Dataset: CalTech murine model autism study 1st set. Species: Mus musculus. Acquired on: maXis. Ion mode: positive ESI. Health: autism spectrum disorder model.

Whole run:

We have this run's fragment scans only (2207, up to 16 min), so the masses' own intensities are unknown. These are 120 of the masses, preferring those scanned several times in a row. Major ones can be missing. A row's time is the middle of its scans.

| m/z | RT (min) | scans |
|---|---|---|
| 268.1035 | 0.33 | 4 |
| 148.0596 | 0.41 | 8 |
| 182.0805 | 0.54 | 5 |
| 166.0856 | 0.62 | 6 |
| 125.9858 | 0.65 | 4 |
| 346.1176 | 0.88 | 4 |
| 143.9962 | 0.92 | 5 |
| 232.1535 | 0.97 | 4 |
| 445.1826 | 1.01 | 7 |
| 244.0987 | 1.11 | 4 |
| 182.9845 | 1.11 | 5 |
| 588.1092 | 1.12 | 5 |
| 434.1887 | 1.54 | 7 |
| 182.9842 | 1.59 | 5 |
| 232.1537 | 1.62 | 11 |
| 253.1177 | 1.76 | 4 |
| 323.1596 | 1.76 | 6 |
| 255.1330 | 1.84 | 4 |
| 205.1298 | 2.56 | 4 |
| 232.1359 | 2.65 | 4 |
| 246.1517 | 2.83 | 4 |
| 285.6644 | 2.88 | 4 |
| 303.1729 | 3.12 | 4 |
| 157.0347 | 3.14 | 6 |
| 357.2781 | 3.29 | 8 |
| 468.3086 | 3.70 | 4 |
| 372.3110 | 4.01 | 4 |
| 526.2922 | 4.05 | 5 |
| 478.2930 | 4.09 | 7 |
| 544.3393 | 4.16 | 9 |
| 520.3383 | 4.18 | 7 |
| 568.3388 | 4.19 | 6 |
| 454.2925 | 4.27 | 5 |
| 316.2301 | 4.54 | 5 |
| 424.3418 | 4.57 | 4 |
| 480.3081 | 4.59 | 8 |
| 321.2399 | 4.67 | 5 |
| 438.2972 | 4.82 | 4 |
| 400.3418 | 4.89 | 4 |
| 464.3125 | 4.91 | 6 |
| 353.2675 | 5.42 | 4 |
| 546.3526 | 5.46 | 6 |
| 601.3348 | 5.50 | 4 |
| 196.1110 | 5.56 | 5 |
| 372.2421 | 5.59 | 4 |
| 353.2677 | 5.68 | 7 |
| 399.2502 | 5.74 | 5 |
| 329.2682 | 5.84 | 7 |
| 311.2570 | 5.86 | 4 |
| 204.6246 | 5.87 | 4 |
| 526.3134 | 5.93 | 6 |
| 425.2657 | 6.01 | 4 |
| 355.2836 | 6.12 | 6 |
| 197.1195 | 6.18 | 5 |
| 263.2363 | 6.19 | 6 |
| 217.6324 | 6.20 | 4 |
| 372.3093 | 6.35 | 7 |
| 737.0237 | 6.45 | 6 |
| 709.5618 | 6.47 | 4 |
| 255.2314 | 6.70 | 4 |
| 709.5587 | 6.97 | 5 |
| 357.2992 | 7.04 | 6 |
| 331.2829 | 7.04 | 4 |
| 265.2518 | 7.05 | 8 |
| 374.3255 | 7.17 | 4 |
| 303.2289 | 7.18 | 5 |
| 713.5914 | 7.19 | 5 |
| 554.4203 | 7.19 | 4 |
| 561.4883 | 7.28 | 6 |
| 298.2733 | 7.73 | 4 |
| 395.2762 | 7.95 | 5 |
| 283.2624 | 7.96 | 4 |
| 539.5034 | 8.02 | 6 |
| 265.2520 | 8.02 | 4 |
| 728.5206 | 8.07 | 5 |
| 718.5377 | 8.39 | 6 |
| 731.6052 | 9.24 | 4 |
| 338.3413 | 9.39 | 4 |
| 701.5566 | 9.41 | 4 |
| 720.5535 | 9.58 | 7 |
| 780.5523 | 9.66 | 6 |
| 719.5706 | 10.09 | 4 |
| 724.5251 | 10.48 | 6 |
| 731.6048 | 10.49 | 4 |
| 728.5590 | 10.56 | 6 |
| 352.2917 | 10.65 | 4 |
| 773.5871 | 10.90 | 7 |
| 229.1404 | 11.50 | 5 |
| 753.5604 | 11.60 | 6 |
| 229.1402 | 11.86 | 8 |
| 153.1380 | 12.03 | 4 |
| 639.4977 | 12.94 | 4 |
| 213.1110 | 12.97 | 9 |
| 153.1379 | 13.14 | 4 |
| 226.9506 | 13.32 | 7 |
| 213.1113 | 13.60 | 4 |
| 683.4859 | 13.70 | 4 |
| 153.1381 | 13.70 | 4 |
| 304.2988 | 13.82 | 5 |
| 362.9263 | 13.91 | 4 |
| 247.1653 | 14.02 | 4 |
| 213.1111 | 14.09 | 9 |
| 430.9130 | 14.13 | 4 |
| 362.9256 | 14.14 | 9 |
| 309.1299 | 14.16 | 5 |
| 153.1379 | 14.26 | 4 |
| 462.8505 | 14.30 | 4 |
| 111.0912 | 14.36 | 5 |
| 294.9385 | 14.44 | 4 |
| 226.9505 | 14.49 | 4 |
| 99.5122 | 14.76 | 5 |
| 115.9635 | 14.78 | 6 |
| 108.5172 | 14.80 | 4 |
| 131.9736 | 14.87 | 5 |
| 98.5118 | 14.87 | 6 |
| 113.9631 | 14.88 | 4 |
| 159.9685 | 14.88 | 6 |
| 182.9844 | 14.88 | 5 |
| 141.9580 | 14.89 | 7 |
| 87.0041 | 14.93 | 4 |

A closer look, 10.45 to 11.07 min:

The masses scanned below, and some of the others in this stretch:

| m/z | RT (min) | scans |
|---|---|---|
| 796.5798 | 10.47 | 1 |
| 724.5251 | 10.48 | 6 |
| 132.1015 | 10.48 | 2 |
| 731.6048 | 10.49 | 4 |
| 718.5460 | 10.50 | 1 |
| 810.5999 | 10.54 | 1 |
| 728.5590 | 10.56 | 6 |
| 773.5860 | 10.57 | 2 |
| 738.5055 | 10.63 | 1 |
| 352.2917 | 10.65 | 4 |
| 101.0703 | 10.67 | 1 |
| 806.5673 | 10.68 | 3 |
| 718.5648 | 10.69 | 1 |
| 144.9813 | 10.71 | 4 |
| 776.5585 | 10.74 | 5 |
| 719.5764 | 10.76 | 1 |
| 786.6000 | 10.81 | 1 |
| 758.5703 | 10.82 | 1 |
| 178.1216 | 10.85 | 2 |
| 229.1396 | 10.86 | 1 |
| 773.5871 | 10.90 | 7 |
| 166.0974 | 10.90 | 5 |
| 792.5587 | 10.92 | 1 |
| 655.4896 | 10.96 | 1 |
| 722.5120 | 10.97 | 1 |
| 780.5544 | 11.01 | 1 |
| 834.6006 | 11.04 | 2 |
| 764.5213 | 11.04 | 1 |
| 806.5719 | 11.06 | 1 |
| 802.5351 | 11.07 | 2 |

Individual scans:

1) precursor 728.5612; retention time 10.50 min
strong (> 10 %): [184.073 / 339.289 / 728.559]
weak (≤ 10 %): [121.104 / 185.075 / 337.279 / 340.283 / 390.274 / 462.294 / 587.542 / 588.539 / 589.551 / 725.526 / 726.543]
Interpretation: Composition C41H79NO7P+; not identified further. (p = 0.94) Likely class: Glycerophospholipids. A better scan would help confirm this.

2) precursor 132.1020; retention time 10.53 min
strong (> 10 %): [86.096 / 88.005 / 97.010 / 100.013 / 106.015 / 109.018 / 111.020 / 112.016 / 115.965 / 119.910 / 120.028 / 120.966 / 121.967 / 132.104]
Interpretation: Neutral losses: CH2O2 to 86.096. Low-mass fragments fit 86.096 C5H12N+.

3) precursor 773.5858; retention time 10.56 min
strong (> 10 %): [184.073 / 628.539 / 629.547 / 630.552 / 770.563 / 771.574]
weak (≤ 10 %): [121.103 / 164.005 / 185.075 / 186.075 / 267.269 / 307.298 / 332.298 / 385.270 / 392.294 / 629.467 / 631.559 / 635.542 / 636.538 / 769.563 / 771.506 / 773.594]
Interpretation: Tentative composition C43H83NO8P+.

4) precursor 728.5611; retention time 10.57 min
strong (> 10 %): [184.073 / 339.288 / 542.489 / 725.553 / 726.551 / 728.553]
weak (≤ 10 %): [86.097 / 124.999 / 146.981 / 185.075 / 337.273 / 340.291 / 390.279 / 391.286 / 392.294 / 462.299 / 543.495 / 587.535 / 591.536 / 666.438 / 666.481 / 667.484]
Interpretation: Tentative composition C41H79NO7P+. (p = 0.61) Likely class: Glycerophospholipids.

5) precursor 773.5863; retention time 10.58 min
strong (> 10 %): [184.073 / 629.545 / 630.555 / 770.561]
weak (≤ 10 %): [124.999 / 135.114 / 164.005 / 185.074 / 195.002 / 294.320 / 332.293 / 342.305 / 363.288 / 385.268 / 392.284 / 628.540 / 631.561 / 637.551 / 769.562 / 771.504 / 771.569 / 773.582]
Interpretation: Tentative composition C43H83NO8P+.

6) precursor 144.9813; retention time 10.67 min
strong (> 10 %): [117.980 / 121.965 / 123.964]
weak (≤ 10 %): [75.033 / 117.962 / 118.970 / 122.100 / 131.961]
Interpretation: Reads as inorganic or metal-containing ion. (p = 0.80)

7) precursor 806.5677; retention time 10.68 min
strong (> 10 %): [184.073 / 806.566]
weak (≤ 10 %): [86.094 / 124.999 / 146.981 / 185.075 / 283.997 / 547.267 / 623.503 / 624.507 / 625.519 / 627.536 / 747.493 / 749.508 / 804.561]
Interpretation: Ion C46H81NO8P+, likely [M+H]+ of C46H80NO8P; structure open. (p = 0.89) Likely class: Glycerophospholipids.

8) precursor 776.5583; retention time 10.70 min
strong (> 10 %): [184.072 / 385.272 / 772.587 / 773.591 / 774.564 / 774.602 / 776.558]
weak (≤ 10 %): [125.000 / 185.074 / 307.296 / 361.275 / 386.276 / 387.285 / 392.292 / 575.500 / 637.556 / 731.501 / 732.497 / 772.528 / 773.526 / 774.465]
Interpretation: Composition C45H79NO7P+; not identified further. (p = 0.97)

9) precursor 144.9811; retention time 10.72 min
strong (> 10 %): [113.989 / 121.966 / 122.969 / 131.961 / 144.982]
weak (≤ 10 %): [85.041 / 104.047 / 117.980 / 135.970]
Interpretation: Reads as inorganic or metal-containing ion. (p = 0.80)

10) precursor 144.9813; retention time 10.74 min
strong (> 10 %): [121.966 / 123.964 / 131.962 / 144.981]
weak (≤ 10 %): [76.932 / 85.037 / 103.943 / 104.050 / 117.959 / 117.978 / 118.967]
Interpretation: Reads as inorganic or metal-containing ion. (p = 0.80)

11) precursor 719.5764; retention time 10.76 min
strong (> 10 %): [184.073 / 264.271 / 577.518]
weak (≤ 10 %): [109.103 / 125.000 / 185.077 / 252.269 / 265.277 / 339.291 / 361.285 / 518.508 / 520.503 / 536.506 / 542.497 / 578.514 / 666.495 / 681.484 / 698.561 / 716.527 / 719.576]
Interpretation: Probably PC O-32:1, C40H80NO7P, as [M+H]+. The selected precursor is its M+1 isotope peak. (p = 0.73)

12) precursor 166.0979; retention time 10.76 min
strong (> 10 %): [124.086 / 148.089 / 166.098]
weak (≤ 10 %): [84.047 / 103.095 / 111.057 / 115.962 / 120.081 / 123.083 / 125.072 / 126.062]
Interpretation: Tentative composition C8H12N3O+. A better scan would help confirm this.

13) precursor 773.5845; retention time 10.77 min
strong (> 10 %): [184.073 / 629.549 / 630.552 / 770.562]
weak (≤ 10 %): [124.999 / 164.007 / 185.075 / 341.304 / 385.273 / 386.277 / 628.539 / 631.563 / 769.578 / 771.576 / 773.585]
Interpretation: Tentative composition C43H83NO8P+.

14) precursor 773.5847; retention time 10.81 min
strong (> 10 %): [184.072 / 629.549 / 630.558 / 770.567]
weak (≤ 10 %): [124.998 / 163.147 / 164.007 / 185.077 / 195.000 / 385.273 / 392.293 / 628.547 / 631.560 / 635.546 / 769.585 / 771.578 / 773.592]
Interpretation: Tentative composition C43H83NO8P+.

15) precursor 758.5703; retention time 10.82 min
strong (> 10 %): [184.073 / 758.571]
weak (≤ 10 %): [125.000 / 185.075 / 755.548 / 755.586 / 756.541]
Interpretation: Level 3: PC 34:2 | C42H80NO8P | [M+H]+.

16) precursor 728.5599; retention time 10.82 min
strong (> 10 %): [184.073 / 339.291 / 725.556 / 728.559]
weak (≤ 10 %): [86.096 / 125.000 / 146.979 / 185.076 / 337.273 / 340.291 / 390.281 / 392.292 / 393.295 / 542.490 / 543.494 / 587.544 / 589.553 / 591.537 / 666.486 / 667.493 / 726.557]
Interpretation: Tentative composition C41H79NO7P+.

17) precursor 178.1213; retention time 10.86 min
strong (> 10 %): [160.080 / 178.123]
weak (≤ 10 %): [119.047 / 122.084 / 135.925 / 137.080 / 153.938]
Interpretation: Tentative composition C11H16NO+. A better scan would help confirm this.

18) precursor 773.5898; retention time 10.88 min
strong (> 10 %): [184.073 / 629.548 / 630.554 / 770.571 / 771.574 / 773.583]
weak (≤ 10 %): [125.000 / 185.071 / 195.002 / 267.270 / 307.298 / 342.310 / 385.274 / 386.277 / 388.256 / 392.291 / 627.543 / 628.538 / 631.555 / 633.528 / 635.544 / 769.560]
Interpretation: Tentative composition C43H83NO8P+.

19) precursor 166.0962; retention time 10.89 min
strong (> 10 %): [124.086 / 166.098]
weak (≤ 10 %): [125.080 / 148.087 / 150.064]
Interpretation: Tentative composition C8H12N3O+. A better scan would help confirm this. (p = 0.61)

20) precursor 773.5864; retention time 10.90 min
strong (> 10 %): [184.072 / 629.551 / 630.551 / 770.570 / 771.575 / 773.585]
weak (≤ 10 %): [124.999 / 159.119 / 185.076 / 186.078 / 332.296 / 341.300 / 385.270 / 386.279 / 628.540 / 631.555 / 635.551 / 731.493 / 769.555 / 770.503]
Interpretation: Tentative composition C43H83NO8P+.

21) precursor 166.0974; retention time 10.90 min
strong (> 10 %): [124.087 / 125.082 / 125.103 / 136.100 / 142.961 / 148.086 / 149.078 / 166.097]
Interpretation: Tentative composition C8H12N3O+.

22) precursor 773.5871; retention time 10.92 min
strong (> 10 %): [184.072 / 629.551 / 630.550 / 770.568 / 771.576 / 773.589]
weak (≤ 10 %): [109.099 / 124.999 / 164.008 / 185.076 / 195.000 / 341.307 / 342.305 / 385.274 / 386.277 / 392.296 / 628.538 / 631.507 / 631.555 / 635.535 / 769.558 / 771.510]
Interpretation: Tentative composition C43H83NO8P+.

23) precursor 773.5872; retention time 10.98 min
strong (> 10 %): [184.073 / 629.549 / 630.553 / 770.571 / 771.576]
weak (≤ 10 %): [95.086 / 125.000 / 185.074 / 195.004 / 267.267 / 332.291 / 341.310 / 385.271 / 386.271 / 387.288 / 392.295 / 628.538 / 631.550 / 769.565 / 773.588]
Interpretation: Tentative composition C43H83NO8P+.

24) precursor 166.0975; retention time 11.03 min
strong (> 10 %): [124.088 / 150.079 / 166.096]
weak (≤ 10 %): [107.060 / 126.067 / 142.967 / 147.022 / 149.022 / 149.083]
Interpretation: Composition C8H12N3O+; not identified further. A better scan would help confirm this.

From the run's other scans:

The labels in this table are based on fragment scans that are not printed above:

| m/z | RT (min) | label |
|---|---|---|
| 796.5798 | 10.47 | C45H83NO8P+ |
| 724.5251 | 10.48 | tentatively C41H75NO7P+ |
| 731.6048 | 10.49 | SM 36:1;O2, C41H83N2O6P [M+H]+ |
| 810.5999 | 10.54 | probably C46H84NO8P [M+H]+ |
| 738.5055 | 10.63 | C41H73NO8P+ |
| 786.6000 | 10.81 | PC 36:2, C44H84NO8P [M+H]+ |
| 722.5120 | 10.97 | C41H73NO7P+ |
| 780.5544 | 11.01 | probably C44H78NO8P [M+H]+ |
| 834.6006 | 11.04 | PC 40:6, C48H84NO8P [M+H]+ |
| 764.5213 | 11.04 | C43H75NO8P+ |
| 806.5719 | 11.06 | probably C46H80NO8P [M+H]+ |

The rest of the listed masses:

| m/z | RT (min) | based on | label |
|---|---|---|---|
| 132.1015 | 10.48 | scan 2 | unknown |
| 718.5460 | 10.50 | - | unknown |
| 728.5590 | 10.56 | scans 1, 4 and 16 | probably C41H79NO7P+ |
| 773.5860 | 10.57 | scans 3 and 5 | perhaps an isotope peak of C43H83NO8P+ |
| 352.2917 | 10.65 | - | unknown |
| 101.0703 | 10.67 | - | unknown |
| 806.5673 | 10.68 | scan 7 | probably C46H80NO8P [M+H]+ |
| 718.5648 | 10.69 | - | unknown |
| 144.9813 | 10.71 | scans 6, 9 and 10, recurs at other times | probably an inorganic or metal-containing ion (perhaps background, or a peak's tail) |
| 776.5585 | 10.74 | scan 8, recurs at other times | C45H79NO7P+ (perhaps background, or a peak's tail) |
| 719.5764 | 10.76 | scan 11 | perhaps an isotope peak of C40H81NO7P+ |
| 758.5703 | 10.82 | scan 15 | PC 34:2, C42H80NO8P [M+H]+ |
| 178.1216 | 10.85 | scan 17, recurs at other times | tentatively C11H16NO+ (perhaps background, or a peak's tail) |
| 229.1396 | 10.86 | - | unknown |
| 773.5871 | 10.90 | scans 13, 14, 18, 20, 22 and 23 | perhaps an isotope peak of C43H83NO8P+ |
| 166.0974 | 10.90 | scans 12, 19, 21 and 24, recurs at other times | tentatively C8H12N3O+ (perhaps background, or a peak's tail) |
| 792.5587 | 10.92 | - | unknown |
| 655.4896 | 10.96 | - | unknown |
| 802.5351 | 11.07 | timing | probably [M+Na]+ of the molecule that gives 780.5544 (C44H78NO8P) |

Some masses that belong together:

- At 11.01 min, 2 masses probably come from one molecule, C44H78NO8P: 780.5544 [M+H]+ and 802.5351 [M+Na]+.